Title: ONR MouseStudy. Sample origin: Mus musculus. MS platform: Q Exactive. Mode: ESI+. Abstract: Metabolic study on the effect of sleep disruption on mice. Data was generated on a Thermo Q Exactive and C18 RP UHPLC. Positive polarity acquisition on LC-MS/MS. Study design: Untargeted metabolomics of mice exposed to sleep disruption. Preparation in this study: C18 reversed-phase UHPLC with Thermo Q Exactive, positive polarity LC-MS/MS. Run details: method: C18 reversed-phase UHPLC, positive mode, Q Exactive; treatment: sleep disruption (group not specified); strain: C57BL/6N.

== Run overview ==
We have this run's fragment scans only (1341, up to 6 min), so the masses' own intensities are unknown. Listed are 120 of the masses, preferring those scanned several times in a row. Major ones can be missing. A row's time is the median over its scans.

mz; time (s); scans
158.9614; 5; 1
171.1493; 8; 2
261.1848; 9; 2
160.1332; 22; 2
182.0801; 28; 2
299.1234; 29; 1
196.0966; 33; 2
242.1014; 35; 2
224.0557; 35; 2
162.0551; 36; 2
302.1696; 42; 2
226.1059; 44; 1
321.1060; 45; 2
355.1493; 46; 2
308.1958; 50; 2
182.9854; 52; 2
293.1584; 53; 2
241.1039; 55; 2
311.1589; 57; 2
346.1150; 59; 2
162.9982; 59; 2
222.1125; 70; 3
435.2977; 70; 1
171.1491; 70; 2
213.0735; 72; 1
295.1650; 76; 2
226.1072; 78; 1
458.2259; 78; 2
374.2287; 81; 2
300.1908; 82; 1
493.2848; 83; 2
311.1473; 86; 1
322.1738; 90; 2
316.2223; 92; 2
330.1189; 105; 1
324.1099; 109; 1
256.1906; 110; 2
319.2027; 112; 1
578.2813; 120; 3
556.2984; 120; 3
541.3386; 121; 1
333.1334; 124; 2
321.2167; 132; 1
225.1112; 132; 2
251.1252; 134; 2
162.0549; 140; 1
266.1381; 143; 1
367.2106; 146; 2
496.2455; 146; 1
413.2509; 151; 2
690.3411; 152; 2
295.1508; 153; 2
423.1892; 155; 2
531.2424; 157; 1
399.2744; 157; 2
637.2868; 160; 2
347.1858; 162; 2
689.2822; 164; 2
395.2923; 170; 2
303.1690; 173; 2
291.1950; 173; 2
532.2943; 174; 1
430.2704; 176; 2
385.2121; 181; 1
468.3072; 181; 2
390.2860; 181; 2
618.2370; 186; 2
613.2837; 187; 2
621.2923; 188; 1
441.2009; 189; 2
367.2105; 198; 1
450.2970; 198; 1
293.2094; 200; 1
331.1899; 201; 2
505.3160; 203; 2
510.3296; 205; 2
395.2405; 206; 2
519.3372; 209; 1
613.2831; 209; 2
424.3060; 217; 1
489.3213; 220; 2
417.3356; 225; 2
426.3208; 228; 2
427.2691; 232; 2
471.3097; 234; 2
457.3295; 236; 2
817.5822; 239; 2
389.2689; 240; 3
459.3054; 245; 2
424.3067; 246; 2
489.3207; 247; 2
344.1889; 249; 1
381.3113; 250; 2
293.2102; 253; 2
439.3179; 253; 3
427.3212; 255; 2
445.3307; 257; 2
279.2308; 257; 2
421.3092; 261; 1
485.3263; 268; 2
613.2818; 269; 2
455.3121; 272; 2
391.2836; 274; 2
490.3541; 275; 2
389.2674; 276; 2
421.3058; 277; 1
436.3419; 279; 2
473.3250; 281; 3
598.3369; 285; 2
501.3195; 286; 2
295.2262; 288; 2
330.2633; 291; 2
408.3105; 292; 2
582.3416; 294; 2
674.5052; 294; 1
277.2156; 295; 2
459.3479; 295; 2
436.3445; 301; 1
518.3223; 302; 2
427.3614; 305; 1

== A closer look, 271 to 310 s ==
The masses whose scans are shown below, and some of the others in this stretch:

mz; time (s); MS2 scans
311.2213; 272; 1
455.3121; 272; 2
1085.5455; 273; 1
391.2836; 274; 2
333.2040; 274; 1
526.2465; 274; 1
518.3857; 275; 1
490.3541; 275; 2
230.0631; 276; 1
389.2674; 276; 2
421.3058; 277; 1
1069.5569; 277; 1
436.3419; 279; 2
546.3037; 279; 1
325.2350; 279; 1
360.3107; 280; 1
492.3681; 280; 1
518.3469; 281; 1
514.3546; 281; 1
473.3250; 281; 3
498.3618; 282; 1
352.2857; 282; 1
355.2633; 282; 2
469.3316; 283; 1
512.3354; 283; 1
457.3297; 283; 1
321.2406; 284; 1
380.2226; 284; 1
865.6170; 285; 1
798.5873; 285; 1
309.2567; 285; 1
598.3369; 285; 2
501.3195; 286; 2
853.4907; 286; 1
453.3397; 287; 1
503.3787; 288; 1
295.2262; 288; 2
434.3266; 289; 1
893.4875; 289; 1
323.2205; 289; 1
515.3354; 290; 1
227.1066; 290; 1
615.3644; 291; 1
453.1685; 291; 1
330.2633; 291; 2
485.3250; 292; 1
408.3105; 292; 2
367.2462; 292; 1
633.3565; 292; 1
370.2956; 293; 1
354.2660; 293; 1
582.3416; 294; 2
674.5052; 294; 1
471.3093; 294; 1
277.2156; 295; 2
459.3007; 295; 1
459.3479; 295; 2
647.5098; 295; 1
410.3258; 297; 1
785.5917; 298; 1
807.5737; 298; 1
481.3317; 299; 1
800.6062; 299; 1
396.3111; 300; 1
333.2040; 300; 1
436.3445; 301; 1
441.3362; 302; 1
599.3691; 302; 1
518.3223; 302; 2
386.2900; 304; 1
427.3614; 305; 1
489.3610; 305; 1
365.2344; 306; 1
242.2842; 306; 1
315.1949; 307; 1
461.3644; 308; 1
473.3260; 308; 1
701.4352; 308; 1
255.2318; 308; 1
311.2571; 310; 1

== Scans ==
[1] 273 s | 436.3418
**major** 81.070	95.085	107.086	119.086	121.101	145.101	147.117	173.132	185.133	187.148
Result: The ion is C26H46NO4+. This scan alone may not settle the call. (p = 0.98).
Peak assignments: 187.148: C14H19+; 185.133: C14H17+; 173.132: C13H17+; 147.117: C11H15+; 145.101: C11H13+; 119.086: C9H11+; 107.086: C8H11+; 95.085: C7H11+; 81.070: C6H9+

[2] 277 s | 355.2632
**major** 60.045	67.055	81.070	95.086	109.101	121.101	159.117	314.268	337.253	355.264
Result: Tentative composition C24H35O2+. (p = 0.72).
Peak assignments: 355.264: precursor; 337.253: C24H33O+ (H2O lost); 159.117: C12H15+ (C12H20O2 lost); 109.101: C8H13+; 95.086: C7H11+; 81.070: C6H9+; 67.055: C5H7+

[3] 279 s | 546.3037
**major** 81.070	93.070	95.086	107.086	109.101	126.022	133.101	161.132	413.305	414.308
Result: Tentative composition C30H44NO8+. (p = 0.53).
Peak assignments: 413.305: C27H41O3+ (C3H3NO5 lost); 161.132: C12H17+; 133.101: C10H13+; 109.101: C8H13+; 107.086: C8H11+; 95.086: C7H11+; 93.070: C7H9+; 81.070: C6H9+

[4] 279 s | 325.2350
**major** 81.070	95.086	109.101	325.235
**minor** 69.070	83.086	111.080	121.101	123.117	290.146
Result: Tentative composition C17H34NaO4+. This scan alone may not settle the call. (p = 0.72).
Peak assignments: 325.235: precursor; 123.117: C9H15+; 111.080: C7H11O+; 109.101: C8H13+; 95.086: C7H11+; 83.086: C6H11+; 81.070: C6H9+; 69.070: C5H9+

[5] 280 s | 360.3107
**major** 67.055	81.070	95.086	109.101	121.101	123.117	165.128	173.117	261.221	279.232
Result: Ion C20H42NO4+, likely [M+NH4]+ of C20H38O4; structure open. (p = 0.87).
Peak assignments: 279.232: C18H31O2+; 261.221: C18H29O+; 173.117: C9H17O3+ (C11H25NO lost); 165.128: C11H17O+; 123.117: C9H15+; 109.101: C8H13+; 95.086: C7H11+; 81.070: C6H9+; 67.055: C5H7+

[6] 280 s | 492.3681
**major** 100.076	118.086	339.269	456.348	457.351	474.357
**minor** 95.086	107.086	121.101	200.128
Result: [M+H]+ of C29H49NO5; probably Val-DCA, CC(C)C(NC(=O)CCC(C)C1CCC2C3CCC4CC(O)CCC4(C)C3CC(O)C12C)C(=O)O or a near isomer. (p = 0.72). Likely class: Steroids and steroid derivatives.
Peak assignments: 474.357: C29H48NO4+ (H2O lost); 456.348: C29H46NO3+ (2 H2O lost); 200.128: C10H18NO3+; 118.086: C5H12NO2+; 107.086: C8H11+; 100.076: C5H10NO+; 95.086: C7H11+

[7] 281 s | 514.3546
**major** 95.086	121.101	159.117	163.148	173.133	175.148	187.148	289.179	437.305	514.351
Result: Tentative composition C31H48NO5+. This scan alone may not settle the call. (p = 0.72).
Peak assignments: 514.351: precursor; 437.305: C29H41O3+ (C2H7NO2 lost); 289.179: C18H25O3+; 187.148: C14H19+; 175.148: C13H19+; 173.133: C13H17+; 163.148: C12H19+; 159.117: C12H15+; 95.086: C7H11+

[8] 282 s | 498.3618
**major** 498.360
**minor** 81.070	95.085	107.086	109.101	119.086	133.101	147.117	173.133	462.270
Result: Ranked ion formulas (unconfirmed): C28H52NO4S+, score 0.67. If right, neutral C28H51NO4S, [M+H]+. Assuming C28H52NO4S+: assigned product ions: 173.133 C13H17+, 147.117 C11H15+, 133.101 C10H13+, 119.086 C9H11+, 109.101 C8H13+, 107.086 C8H11+, 95.085 C7H11+, 81.070 C6H9+.

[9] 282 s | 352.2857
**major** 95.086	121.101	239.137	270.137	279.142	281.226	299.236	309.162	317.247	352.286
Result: Ion C21H38NO3+, likely [M+NH4]+ of C21H34O3; structure open. (p = 0.86).
Peak assignments: 352.286: precursor; 317.247: C21H33O2+ (H2O + NH3 lost); 299.236: C21H31O+ (2 H2O + NH3 lost); 281.226: C21H29+; 95.086: C7H11+
Candidates for C21H34O3 [M+NH4]+, with the chance of each: CC(=O)C1CCC2C3CC(O)C4CC(O)CCC4(C)C3CCC12C (0.27); 5alpha-pregnan-3alpha,11beta-diol-20-one, CC(=O)C1CCC2C3CCC4CC(O)CCC4(C)C3C(O)CC12C (0.20); 3alpha,12alpha-Dihydroxy-5beta-pregnan-20-one, CC(=O)C1CCC2C3CCC4CC(O)CCC4(C)C3CC(O)C12C (0.10); CC(=O)C1CCC2C3CCC4CC(O)(O)CCC4(C)C3CCC12C (0.06); 3beta,14beta-dihydroxy-5beta-pregnane-20-one, CC(=O)C1CCC2(O)C3CCC4CC(O)CCC4(C)C3CCC12C (0.05); not listed (0.32)

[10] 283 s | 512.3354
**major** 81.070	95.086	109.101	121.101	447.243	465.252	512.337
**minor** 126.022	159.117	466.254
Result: The ion is C29H47NNaO5+. Another ion of the same compound would help confirm this. (p = 0.94).
Peak assignments: 512.337: precursor; 159.117: C12H15+; 109.101: C8H13+; 95.086: C7H11+; 81.070: C6H9+

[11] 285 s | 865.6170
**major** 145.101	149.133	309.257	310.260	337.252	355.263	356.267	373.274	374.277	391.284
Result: Small ions: 149.133 C11H17+, 145.101 C11H13+.

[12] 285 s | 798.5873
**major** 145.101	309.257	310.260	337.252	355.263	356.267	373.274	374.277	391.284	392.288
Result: [2M+NH4]+ of C24H38O4; probably 12-Ketolithocholic acid, CC(CCC(=O)O)C1CCC2C3CCC4CC(O)CCC4(C)C3CC(=O)C12C or a near isomer. Another ion of the same compound would help confirm this. (p = 0.78).
Peak assignments: 391.284: C24H39O4+; 373.274: C24H37O3+; 355.263: C24H35O2+; 337.252: C24H33O+; 309.257: C23H33+; 145.101: C11H13+

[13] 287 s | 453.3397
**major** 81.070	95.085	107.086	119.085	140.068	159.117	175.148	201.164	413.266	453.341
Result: The ion is C30H45O3+. (p = 1.00).
Peak assignments: 453.341: precursor; 201.164: C15H21+; 175.148: C13H19+; 159.117: C12H15+; 119.085: C9H11+; 107.086: C8H11+; 95.085: C7H11+; 81.070: C6H9+

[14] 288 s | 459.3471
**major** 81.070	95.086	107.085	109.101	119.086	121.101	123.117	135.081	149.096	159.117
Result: Tentative composition C29H47O4+. (p = 0.52).
Peak assignments: 159.117: C12H15+; 149.096: C10H13O+; 135.081: C9H11O+; 123.117: C9H15+; 119.086: C9H11+; 109.101: C8H13+; 107.085: C8H11+; 95.086: C7H11+; 81.070: C6H9+

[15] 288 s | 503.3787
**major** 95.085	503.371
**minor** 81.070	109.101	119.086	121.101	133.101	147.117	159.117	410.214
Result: Small ions: 159.117 C12H15+, 147.117 C11H15+, 133.101 C10H13+, 119.086 C9H11+, 109.101 C8H13+, 95.085 C7H11+, 81.070 C6H9+.

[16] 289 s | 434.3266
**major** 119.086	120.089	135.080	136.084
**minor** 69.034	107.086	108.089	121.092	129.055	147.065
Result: The ion is C26H44NO4+. This scan alone may not settle the call. (p = 0.91).
Peak assignments: 135.080: C9H11O+; 119.086: C9H11+; 107.086: C8H11+; 69.034: C4H5O+

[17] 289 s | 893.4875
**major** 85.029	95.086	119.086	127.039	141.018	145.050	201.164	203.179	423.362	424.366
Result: Tentative composition C47H73O16+. (p = 0.72).
Peak assignments: 423.362: C30H47O+; 203.179: C15H23+; 201.164: C15H21+; 145.050: C6H9O4+; 141.018: C6H5O4+; 127.039: C6H7O3+; 119.086: C9H11+; 95.086: C7H11+; 85.029: C4H5O2+

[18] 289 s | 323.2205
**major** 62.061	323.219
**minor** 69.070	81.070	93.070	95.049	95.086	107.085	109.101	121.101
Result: Small ions: 109.101 C8H13+, 107.085 C8H11+, 95.086 C7H11+, 93.070 C7H9+, 81.070 C6H9+, 69.070 C5H9+, 62.061 C2H8NO+.

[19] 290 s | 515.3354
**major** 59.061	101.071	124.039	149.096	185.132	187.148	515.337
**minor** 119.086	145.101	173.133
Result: The ion is C31H47O6+. This scan alone may not settle the call. Some main peaks are unassigned, so the spectrum may be mixed.

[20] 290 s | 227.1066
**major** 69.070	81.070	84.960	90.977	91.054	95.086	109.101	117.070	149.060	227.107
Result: Ion C15H15O2+, likely [M+H]+ of C15H14O2; structure open.

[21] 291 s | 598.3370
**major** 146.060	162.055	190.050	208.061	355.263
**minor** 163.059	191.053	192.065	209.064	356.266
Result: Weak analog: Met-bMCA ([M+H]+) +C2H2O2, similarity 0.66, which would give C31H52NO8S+.

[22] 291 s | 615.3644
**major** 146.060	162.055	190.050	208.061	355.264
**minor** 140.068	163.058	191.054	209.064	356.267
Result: Tentative composition C34H51N2O8+. (p = 0.65). Likely class: Steroids and steroid derivatives.
Peak assignments: 355.264: C24H35O2+; 208.061: C10H10NO4+; 190.050: C10H8NO3+; 162.055: C9H8NO2+; 146.060: C9H8NO+

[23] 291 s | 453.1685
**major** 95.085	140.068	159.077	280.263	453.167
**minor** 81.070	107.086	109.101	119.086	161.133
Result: Small ions: 161.133 C12H17+, 119.086 C9H11+, 109.101 C8H13+, 107.086 C8H11+, 95.085 C7H11+, 81.070 C6H9+.

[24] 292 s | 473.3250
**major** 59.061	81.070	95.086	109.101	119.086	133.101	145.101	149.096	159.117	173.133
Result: Ion C29H45O5+, likely [M+H]+ of C29H44O5; structure open. (p = 0.86).
Peak assignments: 173.133: C13H17+; 159.117: C12H15+; 149.096: C10H13O+; 145.101: C11H13+; 133.101: C10H13+; 119.086: C9H11+; 109.101: C8H13+; 95.086: C7H11+; 81.070: C6H9+

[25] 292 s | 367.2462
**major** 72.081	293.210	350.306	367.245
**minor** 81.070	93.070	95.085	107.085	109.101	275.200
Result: Tentative composition C19H36NaO5+. (p = 0.54).
Peak assignments: 367.245: precursor; 109.101: C8H13+; 107.085: C8H11+; 95.085: C7H11+; 93.070: C7H9+; 81.070: C6H9+

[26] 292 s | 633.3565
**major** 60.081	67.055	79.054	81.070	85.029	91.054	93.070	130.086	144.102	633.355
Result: Small ions: 93.070 C7H9+, 91.054 C7H7+, 85.029 C4H5O2+, 81.070 C6H9+, 79.054 C6H7+, 67.055 C5H7+, 60.081 C3H10N+.

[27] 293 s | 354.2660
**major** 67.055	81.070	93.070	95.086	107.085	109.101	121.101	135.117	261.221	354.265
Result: Tentative composition C20H36NO4+. (p = 0.80).
Peak assignments: 354.265: precursor; 261.221: C18H29O+ (C2H7NO3 lost); 135.117: C10H15+; 109.101: C8H13+; 107.085: C8H11+; 95.086: C7H11+; 93.070: C7H9+; 81.070: C6H9+; 67.055: C5H7+

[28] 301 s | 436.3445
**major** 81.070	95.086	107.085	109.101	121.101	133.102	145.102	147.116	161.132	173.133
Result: The ion is C26H46NO4+. This scan alone may not settle the call. (p = 0.97).
Peak assignments: 173.133: C13H17+; 161.132: C12H17+; 147.116: C11H15+; 145.102: C11H13+; 133.102: C10H13+; 109.101: C8H13+; 107.085: C8H11+; 95.086: C7H11+; 81.070: C6H9+

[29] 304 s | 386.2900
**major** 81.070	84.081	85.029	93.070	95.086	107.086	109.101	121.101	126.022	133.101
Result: The ion is C21H40NO5+. (p = 0.99). Likely class: Fatty Acyls.
Peak assignments: 133.101: C10H13+; 109.101: C8H13+; 107.086: C8H11+; 95.086: C7H11+; 93.070: C7H9+; 85.029: C4H5O2+; 81.070: C6H9+

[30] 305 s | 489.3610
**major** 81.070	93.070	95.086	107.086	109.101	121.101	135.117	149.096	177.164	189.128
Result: The ion is C30H49O5+. (p = 0.99).
Peak assignments: 189.128: C13H17O+; 177.164: C13H21+; 149.096: C10H13O+; 135.117: C10H15+; 109.101: C8H13+; 107.086: C8H11+; 95.086: C7H11+; 93.070: C7H9+; 81.070: C6H9+

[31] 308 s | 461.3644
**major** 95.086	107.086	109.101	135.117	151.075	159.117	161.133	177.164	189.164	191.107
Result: Ion C29H49O4+, likely [M+H]+ of C29H48O4; structure open. (p = 0.77).
Peak assignments: 191.107: C12H15O2+; 189.164: C14H21+; 177.164: C13H21+; 161.133: C12H17+; 159.117: C12H15+; 151.075: C9H11O2+; 135.117: C10H15+; 109.101: C8H13+; 107.086: C8H11+; 95.086: C7H11+

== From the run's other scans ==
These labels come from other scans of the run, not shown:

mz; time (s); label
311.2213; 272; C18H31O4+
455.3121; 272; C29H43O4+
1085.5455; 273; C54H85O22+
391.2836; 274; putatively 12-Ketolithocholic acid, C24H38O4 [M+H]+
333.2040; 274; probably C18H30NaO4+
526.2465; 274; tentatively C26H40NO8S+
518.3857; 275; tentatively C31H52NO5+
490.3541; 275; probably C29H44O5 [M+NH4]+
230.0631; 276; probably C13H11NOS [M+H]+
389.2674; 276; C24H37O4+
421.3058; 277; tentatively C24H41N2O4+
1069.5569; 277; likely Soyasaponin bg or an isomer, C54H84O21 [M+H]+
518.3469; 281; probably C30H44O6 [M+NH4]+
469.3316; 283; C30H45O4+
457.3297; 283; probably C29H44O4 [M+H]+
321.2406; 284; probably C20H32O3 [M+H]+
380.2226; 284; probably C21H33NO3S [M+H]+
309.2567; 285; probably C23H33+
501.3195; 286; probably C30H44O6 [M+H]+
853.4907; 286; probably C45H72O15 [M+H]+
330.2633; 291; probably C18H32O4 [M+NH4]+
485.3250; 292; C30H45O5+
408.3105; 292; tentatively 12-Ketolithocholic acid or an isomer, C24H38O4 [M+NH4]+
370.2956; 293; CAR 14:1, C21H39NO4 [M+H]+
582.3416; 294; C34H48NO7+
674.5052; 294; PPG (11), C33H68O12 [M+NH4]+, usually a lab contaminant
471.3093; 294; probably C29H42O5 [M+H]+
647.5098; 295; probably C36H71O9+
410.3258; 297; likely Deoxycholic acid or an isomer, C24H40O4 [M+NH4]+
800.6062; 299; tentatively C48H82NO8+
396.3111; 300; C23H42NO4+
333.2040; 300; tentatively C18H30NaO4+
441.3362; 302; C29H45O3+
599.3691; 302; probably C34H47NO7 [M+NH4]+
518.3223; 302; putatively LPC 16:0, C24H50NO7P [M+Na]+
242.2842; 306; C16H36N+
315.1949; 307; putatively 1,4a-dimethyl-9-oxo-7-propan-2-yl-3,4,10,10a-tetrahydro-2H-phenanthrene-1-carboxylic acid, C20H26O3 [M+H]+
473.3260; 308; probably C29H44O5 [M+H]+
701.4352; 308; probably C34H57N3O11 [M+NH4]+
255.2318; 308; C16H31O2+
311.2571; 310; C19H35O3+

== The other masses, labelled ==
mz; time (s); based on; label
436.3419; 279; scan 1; probably C26H46NO4+
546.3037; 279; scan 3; tentatively C30H44NO8+
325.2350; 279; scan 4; tentatively C17H34NaO4+
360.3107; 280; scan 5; probably C20H38O4 [M+NH4]+
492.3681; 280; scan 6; likely Val-DCA or an isomer, C29H49NO5 [M+H]+
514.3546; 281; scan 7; tentatively C31H48NO5+
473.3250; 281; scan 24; probably C29H44O5 [M+H]+
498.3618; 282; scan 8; unknown
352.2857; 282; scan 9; probably C21H34O3 [M+NH4]+
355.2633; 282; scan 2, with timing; probably [M+H-2H2O]+ of the molecule that gives 798.5873 (likely 12-Ketolithocholic acid or an isomer)
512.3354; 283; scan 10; probably C29H47NNaO5+
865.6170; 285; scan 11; unknown
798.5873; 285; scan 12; likely 12-Ketolithocholic acid or an isomer, C24H38O4 [2M+NH4]+
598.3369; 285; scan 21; unknown
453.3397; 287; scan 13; C30H45O3+
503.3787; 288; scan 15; unknown
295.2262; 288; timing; probably [M+H-H2O]+ of the molecule that gives 330.2633 (C18H32O4)
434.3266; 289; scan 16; probably C26H44NO4+
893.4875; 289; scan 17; tentatively C47H73O16+
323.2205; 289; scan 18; unknown
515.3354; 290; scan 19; probably C31H47O6+ (the spectrum may be mixed)
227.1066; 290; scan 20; probably C15H14O2 [M+H]+
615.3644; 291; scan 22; tentatively C34H51N2O8+
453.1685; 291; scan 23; unknown
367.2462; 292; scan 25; tentatively C19H36NaO5+
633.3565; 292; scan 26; unknown
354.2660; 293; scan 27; tentatively C20H36NO4+
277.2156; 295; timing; probably [M+H-2H2O]+ of the molecule that gives 330.2633 (C18H32O4)
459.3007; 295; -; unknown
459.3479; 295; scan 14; tentatively C29H47O4+
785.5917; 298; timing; probably [2M+H]+ of the molecule that gives 410.3258 (likely Deoxycholic acid or an isomer)
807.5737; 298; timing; probably [2M+Na]+ of the molecule that gives 410.3258 (likely Deoxycholic acid or an isomer)
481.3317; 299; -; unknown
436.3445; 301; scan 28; probably C26H46NO4+
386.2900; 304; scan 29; C21H40NO5+
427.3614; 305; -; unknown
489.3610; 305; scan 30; C30H49O5+
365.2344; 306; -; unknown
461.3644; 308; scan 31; probably C29H48O4 [M+H]+

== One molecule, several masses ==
- At 285 s, 2 masses probably come from one molecule, likely 12-Ketolithocholic acid or an isomer (C24H38O4): 798.5873 [2M+NH4]+ and 355.2633 [M+H-2H2O]+.
- At 291 s, 3 masses probably come from one molecule, C18H32O4: 330.2633 [M+NH4]+, 295.2262 [M+H-H2O]+ and 277.2156 [M+H-2H2O]+.
- At 297 s, 3 masses probably come from one molecule, likely Deoxycholic acid or an isomer (C24H40O4): 410.3258 [M+NH4]+, 785.5917 [2M+H]+ and 807.5737 [2M+Na]+.